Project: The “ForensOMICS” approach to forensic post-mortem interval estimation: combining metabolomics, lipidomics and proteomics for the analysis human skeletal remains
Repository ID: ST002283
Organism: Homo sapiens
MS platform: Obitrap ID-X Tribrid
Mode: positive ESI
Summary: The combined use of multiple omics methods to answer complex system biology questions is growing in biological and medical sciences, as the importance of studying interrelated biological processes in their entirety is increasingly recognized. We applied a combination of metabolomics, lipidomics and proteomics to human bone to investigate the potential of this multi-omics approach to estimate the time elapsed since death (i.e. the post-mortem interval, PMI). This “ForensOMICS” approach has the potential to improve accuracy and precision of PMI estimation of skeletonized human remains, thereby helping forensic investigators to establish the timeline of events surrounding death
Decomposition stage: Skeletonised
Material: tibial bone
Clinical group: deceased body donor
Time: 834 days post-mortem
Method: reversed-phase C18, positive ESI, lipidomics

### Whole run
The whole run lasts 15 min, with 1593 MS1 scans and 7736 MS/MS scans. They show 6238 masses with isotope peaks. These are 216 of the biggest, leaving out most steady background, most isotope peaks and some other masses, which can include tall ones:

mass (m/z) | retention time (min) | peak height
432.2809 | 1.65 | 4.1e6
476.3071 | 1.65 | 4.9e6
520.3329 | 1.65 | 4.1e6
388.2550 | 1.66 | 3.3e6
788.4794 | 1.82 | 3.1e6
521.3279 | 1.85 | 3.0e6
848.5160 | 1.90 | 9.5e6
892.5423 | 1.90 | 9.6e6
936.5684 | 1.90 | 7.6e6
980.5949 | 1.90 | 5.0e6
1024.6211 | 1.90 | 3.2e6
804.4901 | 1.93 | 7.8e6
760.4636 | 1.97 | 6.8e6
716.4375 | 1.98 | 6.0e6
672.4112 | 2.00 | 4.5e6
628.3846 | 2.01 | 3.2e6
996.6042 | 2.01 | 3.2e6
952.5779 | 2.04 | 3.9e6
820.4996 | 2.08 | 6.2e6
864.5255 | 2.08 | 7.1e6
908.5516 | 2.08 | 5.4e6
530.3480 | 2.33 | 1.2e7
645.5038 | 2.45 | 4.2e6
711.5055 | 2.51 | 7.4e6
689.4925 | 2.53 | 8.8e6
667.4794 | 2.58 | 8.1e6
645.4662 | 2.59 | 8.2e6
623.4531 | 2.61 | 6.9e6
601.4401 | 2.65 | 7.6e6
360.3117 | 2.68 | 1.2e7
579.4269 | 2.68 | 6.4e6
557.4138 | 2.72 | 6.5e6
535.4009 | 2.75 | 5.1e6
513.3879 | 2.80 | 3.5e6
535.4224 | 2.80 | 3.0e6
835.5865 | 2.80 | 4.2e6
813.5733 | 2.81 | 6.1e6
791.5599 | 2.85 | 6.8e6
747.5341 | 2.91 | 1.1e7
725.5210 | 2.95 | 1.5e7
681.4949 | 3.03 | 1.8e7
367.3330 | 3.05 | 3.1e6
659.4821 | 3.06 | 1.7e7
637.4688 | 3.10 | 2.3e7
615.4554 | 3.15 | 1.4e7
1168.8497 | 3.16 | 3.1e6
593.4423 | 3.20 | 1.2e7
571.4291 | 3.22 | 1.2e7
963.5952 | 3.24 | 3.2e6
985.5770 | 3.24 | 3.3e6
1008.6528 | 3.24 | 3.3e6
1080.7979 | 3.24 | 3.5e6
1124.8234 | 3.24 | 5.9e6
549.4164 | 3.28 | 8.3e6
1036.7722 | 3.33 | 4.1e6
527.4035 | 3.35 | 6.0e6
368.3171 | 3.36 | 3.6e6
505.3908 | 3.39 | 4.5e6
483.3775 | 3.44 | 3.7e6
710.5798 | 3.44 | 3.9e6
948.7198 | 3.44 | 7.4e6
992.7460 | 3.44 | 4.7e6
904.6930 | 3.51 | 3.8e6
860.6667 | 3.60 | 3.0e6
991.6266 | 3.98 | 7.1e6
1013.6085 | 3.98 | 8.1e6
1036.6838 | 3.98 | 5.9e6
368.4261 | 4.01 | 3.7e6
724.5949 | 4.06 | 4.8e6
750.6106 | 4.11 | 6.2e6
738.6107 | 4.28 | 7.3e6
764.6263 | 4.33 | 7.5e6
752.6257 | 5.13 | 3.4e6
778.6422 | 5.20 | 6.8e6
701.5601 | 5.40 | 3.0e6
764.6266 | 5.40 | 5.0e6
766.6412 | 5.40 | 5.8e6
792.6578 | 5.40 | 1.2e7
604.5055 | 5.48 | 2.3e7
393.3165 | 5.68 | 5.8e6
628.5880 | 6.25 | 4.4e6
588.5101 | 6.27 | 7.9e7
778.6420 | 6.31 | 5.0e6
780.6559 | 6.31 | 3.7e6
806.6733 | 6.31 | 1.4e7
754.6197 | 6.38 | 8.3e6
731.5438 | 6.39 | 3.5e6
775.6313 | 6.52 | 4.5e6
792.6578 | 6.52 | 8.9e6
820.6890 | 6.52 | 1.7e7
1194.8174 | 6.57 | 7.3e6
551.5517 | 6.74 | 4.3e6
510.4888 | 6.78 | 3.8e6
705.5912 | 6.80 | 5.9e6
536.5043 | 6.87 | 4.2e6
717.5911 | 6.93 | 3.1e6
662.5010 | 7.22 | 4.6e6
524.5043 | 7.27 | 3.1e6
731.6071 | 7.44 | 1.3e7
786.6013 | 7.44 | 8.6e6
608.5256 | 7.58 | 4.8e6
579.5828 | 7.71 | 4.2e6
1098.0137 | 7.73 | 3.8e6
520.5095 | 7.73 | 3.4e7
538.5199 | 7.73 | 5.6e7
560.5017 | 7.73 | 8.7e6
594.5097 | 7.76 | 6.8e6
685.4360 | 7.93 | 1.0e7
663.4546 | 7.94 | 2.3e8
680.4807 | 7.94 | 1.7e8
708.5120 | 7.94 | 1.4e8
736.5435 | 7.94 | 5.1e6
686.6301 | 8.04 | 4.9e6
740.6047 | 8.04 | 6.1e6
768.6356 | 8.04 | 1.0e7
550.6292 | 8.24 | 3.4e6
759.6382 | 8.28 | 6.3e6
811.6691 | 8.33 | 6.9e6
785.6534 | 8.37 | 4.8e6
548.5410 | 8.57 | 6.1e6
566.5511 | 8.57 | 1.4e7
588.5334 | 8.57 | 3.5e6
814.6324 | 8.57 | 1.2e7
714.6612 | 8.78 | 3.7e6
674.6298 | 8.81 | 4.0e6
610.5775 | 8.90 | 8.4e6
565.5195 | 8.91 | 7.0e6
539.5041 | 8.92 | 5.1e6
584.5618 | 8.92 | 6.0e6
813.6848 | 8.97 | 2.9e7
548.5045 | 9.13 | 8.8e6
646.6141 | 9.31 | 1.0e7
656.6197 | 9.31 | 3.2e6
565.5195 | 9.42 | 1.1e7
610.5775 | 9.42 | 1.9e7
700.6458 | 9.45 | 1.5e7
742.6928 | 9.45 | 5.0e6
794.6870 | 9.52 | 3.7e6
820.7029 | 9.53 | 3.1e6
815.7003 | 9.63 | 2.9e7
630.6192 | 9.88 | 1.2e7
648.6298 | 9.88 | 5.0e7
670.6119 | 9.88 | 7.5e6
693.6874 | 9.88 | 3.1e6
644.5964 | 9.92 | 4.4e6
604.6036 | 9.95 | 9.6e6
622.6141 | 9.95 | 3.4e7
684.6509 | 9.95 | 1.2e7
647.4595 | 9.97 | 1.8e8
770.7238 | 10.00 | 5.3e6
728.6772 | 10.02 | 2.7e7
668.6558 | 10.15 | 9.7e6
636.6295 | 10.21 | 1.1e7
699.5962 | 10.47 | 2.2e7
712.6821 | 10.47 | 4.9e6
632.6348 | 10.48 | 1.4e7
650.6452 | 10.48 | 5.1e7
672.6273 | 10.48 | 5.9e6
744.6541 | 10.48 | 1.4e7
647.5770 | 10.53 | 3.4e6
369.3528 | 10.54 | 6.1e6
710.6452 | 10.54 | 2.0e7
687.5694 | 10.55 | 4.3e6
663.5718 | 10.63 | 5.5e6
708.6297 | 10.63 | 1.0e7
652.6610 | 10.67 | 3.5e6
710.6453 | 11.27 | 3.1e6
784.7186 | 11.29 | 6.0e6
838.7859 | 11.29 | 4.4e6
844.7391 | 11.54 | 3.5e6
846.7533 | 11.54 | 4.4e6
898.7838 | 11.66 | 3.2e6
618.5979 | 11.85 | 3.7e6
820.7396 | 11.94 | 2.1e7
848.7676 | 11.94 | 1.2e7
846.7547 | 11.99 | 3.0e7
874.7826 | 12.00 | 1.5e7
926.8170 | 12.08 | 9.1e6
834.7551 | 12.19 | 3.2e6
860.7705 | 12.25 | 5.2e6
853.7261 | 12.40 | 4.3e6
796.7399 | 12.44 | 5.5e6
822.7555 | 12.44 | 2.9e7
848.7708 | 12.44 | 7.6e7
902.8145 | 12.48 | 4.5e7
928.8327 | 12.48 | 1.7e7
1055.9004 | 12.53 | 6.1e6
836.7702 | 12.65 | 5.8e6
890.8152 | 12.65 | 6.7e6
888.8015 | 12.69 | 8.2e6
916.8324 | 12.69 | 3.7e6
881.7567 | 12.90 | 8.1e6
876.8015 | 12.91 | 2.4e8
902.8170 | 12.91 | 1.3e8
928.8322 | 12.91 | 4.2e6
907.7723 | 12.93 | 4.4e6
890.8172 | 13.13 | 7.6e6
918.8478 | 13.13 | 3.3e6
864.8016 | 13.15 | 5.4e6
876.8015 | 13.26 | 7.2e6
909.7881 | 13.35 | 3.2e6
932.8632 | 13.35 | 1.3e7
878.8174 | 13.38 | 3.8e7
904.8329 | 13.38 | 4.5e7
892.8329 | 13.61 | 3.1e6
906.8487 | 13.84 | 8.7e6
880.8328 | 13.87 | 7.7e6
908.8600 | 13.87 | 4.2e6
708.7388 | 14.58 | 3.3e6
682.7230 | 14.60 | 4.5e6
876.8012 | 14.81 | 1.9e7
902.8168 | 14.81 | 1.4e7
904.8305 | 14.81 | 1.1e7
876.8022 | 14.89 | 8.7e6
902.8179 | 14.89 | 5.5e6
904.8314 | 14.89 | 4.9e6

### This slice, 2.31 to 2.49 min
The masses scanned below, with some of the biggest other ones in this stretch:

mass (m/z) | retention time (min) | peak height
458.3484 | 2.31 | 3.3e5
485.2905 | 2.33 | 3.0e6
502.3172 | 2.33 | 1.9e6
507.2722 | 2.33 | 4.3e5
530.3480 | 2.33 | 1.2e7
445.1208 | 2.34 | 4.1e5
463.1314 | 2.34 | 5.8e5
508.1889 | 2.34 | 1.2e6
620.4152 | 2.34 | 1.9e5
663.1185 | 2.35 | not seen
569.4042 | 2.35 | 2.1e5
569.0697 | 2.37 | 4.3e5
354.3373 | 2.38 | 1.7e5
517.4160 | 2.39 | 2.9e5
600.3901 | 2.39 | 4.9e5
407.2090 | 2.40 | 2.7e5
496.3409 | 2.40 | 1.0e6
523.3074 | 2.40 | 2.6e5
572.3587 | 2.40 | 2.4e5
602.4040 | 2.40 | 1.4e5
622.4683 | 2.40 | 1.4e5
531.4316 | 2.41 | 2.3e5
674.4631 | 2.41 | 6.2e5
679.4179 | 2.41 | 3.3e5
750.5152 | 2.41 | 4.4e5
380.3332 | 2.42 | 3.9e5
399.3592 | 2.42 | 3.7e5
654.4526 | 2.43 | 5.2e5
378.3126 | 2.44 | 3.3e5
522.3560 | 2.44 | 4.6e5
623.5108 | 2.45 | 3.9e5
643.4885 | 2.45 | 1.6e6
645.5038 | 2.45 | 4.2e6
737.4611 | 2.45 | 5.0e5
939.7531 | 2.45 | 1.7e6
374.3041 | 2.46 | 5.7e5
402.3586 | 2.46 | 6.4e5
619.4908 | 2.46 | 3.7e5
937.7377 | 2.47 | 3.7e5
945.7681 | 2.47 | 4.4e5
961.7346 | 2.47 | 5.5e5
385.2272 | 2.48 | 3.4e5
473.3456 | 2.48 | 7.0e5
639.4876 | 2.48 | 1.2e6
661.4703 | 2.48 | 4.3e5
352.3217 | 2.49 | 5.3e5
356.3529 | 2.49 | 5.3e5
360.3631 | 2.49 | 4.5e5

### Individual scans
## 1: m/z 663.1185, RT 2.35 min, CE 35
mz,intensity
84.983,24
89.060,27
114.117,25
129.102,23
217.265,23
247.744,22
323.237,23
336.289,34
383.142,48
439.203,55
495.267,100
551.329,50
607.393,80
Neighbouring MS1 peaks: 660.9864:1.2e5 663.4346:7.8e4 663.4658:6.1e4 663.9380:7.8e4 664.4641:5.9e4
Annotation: By mass alone: 129.102 C6H13N2O+, 89.060 C4H9O2+. Often a marker: 89.060 (polyethylene glycol unit); isomers are possible.

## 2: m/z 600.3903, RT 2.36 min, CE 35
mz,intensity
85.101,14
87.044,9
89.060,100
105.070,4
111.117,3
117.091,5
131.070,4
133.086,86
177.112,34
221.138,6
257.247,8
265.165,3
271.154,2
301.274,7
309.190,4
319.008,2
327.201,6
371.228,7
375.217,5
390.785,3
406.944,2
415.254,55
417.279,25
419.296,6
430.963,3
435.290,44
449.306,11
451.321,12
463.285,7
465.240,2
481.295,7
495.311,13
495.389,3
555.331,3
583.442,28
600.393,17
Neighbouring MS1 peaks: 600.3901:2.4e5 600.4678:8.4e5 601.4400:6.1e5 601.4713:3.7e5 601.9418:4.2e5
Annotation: By mass alone: 117.091 C6H13O2+, 89.060 C4H9O2+, 87.044 C4H7O2+, 85.101 C6H13+. Often a marker: 89.060 (polyethylene glycol unit); isomers are possible. The spectrum may be mixed.

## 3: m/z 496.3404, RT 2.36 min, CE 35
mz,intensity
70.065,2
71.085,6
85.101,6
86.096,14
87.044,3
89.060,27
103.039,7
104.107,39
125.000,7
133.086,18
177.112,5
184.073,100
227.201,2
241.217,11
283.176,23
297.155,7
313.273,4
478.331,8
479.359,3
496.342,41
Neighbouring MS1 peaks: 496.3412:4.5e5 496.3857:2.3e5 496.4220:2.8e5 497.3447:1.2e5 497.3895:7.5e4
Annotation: Fragments: 313.273 C19H37O3+, 184.073 C5H15NO4P+, 125.000 C2H6O4P+, 104.107 C5H14NO+, 86.096 C5H12N+, 71.085 C5H11+. Level 3: C24H50NO7P | [M+H]+ | LPC 16:0 or isomer. (lysophosphatidylcholine)

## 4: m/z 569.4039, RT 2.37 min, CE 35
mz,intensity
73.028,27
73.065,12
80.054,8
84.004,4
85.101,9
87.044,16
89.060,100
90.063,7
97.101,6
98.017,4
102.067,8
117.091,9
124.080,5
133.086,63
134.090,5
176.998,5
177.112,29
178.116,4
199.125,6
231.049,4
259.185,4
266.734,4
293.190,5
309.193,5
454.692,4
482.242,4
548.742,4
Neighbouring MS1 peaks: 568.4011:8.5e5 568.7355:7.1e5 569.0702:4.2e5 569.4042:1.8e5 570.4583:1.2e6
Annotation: Ion formula probably C32H57O8+. The spectrum may be mixed.
Chance of each structure for C32H56O8 [M+H]+:
- CC(CCC(=O)OCCOCCOCCOCCO)C1CCC2C3CC(O)C4CC(O)CCC4(C)C3CCC12C: 0.07
- CC(CCC(=O)OCCOCCOCCOCCO)C1CCC2C3C(O)CC4CC(O)CCC4(C)C3CCC12C: 0.04
- not listed: 0.89

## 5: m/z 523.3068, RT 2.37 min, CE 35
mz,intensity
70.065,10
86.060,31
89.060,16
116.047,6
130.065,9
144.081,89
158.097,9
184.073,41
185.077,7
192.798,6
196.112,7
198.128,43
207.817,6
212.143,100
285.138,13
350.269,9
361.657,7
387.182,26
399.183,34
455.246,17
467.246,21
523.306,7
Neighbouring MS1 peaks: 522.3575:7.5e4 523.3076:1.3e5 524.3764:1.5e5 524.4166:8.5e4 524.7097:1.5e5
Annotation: By mass alone: 158.097 C11H12N+, 144.081 C10H10N+, 89.060 C4H9O2+, 86.060 C4H8NO+, 70.065 C4H8N+. Often a marker: 89.060 (polyethylene glycol unit); isomers are possible.

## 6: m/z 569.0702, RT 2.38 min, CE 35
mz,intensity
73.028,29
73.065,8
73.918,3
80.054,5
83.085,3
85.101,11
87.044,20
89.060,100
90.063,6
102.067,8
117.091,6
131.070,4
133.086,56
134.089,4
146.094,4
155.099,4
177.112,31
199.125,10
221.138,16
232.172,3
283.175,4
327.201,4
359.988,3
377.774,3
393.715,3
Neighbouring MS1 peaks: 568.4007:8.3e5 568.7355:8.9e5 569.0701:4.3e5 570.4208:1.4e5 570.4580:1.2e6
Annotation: Tentative formulas, best first: C23H22O15P+, score 0.21. By mass alone: 89.060 C4H9O2+, 87.044 C4H7O2+, 85.101 C6H13+, 73.065 C4H9O+, 73.028 C3H5O2+. Often a marker: 89.060 (polyethylene glycol unit); isomers are possible. The spectrum may be mixed.

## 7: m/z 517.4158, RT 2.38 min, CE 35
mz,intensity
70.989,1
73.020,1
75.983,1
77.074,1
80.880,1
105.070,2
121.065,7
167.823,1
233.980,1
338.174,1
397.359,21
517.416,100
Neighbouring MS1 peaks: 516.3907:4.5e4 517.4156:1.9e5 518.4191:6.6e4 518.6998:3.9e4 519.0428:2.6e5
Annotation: Tentative formulas, best first: C35H53N2O+, score 0.54. Top candidate: [M+H]+ of C35H52N2O. By mass alone: 121.065 C8H9O+, 105.070 C8H9+.

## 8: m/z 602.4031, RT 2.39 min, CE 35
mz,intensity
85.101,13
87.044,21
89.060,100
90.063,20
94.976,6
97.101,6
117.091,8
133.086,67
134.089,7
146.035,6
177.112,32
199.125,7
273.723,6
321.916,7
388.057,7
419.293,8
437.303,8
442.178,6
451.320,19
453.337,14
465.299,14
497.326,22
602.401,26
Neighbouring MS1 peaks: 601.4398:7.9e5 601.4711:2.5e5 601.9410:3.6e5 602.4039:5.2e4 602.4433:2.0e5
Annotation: Tentative formulas, best first: C33H57NNaO7+, score 0.17. By mass alone: 117.091 C6H13O2+, 97.101 C7H13+, 89.060 C4H9O2+, 87.044 C4H7O2+, 85.101 C6H13+. Often a marker: 89.060 (polyethylene glycol unit); isomers are possible. The spectrum may be mixed.

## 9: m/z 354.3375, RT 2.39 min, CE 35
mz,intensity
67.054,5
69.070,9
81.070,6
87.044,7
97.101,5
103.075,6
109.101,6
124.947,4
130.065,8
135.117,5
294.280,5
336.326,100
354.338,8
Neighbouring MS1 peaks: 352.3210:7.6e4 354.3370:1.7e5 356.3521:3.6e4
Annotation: C22H44NO2+; most likely C22H43NO2 as [M+H]+. No structure assigned.

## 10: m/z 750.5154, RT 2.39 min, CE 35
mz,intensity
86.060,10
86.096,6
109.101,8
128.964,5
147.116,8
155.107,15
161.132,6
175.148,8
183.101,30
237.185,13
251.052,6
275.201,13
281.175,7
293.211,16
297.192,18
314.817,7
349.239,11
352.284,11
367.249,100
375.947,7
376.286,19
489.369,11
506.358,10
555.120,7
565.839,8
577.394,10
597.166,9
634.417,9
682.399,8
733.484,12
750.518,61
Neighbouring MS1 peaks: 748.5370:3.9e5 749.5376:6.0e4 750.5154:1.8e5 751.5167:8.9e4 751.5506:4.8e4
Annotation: By mass alone: 161.132 C12H17+, 155.107 C9H15O2+, 147.116 C11H15+, 109.101 C8H13+, 86.060 C4H8NO+.

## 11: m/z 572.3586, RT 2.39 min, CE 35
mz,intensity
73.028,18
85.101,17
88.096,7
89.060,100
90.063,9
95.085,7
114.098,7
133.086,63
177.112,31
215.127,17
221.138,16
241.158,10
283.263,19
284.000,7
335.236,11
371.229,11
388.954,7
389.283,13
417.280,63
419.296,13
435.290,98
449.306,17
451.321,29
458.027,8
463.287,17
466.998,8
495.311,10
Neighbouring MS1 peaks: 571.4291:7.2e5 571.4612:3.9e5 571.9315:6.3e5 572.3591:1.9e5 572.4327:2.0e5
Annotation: Peaks explained: 451.321 C30H43O3+, 435.290 C29H39O3+, 283.263 C18H35O2+, 73.028 C3H5O2+. Ion formula probably C33H50NO7+. The spectrum may be mixed.

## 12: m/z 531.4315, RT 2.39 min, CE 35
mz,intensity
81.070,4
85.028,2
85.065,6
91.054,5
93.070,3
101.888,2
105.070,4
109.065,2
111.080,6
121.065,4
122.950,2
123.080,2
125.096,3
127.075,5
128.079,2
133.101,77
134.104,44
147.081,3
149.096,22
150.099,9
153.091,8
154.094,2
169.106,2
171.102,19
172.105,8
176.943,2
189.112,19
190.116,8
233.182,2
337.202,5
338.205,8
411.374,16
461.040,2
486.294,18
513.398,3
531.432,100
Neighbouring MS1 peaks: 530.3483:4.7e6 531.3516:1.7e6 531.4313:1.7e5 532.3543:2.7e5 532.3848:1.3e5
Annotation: By mass alone: 171.102 C9H15O3+, 149.096 C10H13O+, 127.075 C7H11O2+, 111.080 C7H11O+, 85.065 C5H9O+. The spectrum may be mixed.

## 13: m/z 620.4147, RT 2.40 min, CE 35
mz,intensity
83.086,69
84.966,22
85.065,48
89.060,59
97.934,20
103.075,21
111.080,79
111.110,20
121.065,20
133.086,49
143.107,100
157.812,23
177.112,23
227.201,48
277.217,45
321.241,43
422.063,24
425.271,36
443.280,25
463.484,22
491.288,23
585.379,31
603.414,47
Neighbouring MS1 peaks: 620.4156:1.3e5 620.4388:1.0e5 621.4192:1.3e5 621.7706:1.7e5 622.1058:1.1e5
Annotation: By mass alone: 143.107 C8H15O2+, 111.080 C7H11O+, 89.060 C4H9O2+, 85.065 C5H9O+, 83.086 C6H11+. Often a marker: 89.060 (polyethylene glycol unit); isomers are possible.

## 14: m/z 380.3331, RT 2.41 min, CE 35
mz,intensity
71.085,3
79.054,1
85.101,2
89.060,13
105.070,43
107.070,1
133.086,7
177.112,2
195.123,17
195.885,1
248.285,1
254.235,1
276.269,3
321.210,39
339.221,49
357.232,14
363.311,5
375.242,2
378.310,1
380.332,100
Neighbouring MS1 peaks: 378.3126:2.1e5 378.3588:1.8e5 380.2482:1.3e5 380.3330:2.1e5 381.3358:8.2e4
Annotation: By mass alone: 105.070 C8H9+, 89.060 C4H9O2+, 71.085 C5H11+. Often a marker: 89.060 (polyethylene glycol unit); isomers are possible.

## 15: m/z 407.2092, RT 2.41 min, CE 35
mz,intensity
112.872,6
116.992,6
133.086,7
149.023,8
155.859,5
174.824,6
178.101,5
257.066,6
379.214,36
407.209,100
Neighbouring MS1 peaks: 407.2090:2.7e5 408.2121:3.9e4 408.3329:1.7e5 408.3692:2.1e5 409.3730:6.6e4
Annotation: Neutral losses: CO to 379.214.

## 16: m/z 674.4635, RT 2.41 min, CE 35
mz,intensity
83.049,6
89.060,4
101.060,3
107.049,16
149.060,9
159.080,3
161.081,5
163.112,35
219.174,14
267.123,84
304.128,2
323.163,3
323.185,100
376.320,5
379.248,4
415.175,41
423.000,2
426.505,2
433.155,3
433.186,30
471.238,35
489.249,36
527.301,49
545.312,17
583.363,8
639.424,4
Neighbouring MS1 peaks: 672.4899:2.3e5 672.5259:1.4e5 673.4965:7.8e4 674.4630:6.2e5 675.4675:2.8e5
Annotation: Tentatively CC(C)(C)c1cc(CCC(=O)OCC(CO)(CO)COC(=O)CCc2cc(C(C)(C)C)c(O)c(C(C)(C)C)c2)cc(C(C)(C)C)c1O or a related isomer (C39H60O8, [M+NH4]+). Likely class: Benzene and substituted derivatives.
Chance of each structure for C39H60O8 [M+NH4]+:
- CC(C)(C)c1cc(CCC(=O)OCC(CO)(CO)COC(=O)CCc2cc(C(C)(C)C)c(O)c(C(C)(C)C)c2)cc(C(C)(C)C)c1O: 0.45
- not listed: 0.55

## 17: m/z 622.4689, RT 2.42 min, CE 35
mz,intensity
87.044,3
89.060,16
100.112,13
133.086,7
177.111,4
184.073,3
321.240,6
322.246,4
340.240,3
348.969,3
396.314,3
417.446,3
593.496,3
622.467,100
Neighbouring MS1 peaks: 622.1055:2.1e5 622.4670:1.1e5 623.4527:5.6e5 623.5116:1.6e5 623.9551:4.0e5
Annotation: Ion formula probably C36H64NO7+. A better scan would help confirm this. The spectrum may be mixed.

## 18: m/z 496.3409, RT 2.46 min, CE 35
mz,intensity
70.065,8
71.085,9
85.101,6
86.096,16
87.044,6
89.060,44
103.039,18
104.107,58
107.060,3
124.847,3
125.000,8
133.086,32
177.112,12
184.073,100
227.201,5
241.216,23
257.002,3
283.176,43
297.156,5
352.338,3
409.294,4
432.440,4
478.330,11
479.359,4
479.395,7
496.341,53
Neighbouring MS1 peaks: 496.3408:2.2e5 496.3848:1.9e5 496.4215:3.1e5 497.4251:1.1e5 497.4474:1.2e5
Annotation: Fragments: 478.330 C24H49NO6P+, 241.216 C15H29O2+, 184.073 C5H15NO4P+, 104.107 C5H14NO+, 103.039 C4H7O3+, 86.096 C5H12N+. Ion formula C24H51NO7P+; adduct and structure open. Likely class: Glycerophospholipids.

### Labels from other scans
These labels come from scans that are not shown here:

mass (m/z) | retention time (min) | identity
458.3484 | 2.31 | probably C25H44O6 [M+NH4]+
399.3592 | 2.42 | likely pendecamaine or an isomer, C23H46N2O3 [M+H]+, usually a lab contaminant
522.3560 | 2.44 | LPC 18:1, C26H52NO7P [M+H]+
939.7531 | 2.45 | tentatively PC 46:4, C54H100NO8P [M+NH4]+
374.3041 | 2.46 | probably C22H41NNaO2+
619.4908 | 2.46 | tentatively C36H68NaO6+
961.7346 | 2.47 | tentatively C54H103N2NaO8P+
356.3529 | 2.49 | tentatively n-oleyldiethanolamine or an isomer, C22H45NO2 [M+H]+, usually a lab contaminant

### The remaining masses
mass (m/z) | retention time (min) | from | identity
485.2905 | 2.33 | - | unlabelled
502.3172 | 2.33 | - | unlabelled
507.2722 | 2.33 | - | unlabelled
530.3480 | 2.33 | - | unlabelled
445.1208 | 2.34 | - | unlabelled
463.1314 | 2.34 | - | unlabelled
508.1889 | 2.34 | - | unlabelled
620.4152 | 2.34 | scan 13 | unlabelled
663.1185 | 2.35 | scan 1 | unlabelled
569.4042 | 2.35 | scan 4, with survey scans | probably an isotope peak of 568.4008, and not the ion that its scan alone suggests
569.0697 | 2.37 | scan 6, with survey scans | probably an isotope peak of 568.4008
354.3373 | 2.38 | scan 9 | probably C22H43NO2 [M+H]+
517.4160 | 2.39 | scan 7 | unlabelled
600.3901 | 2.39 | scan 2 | unlabelled
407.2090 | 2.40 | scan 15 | unlabelled
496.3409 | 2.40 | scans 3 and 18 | tentatively LPC 16:0 or an isomer, C24H50NO7P [M+H]+
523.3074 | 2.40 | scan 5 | unlabelled
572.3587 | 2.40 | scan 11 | tentatively C33H50NO7+ (the spectrum may be mixed)
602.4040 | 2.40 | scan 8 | unlabelled
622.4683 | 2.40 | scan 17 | tentatively C36H64NO7+ (the spectrum may be mixed)
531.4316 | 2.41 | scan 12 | unlabelled
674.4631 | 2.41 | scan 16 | tentatively CC(C)(C)c1cc(CCC(=O)OCC(CO)(CO)COC(=O)CCc2cc(C(C)(C)C)c(O)c(C(C)(C)C)c2)cc(C(C)(C)C)c1O or an isomer, C39H60O8 [M+NH4]+, usually a lab contaminant
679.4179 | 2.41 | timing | probably [M+Na]+ of the molecule that gives 674.4631 (C39H60O8), usually a lab contaminant
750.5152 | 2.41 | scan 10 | unlabelled
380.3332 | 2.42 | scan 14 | unlabelled
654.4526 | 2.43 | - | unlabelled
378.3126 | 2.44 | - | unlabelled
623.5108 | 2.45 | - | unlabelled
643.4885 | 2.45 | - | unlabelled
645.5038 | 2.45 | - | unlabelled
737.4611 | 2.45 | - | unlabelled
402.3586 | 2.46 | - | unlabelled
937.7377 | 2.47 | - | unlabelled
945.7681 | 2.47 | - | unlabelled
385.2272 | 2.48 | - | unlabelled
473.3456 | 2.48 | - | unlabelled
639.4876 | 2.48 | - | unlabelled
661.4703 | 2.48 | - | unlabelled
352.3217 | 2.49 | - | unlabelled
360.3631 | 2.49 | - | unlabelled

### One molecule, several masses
- At 2.41 min, 2 masses probably come from one molecule, tentatively CC(C)(C)c1cc(CCC(=O)OCC(CO)(CO)COC(=O)CCc2cc(C(C)(C)C)c(O)c(C(C)(C)C)c2)cc(C(C)(C)C)c1O or an isomer (C39H60O8), usually a lab contaminant: 674.4631 [M+NH4]+ and 679.4179 [M+Na]+.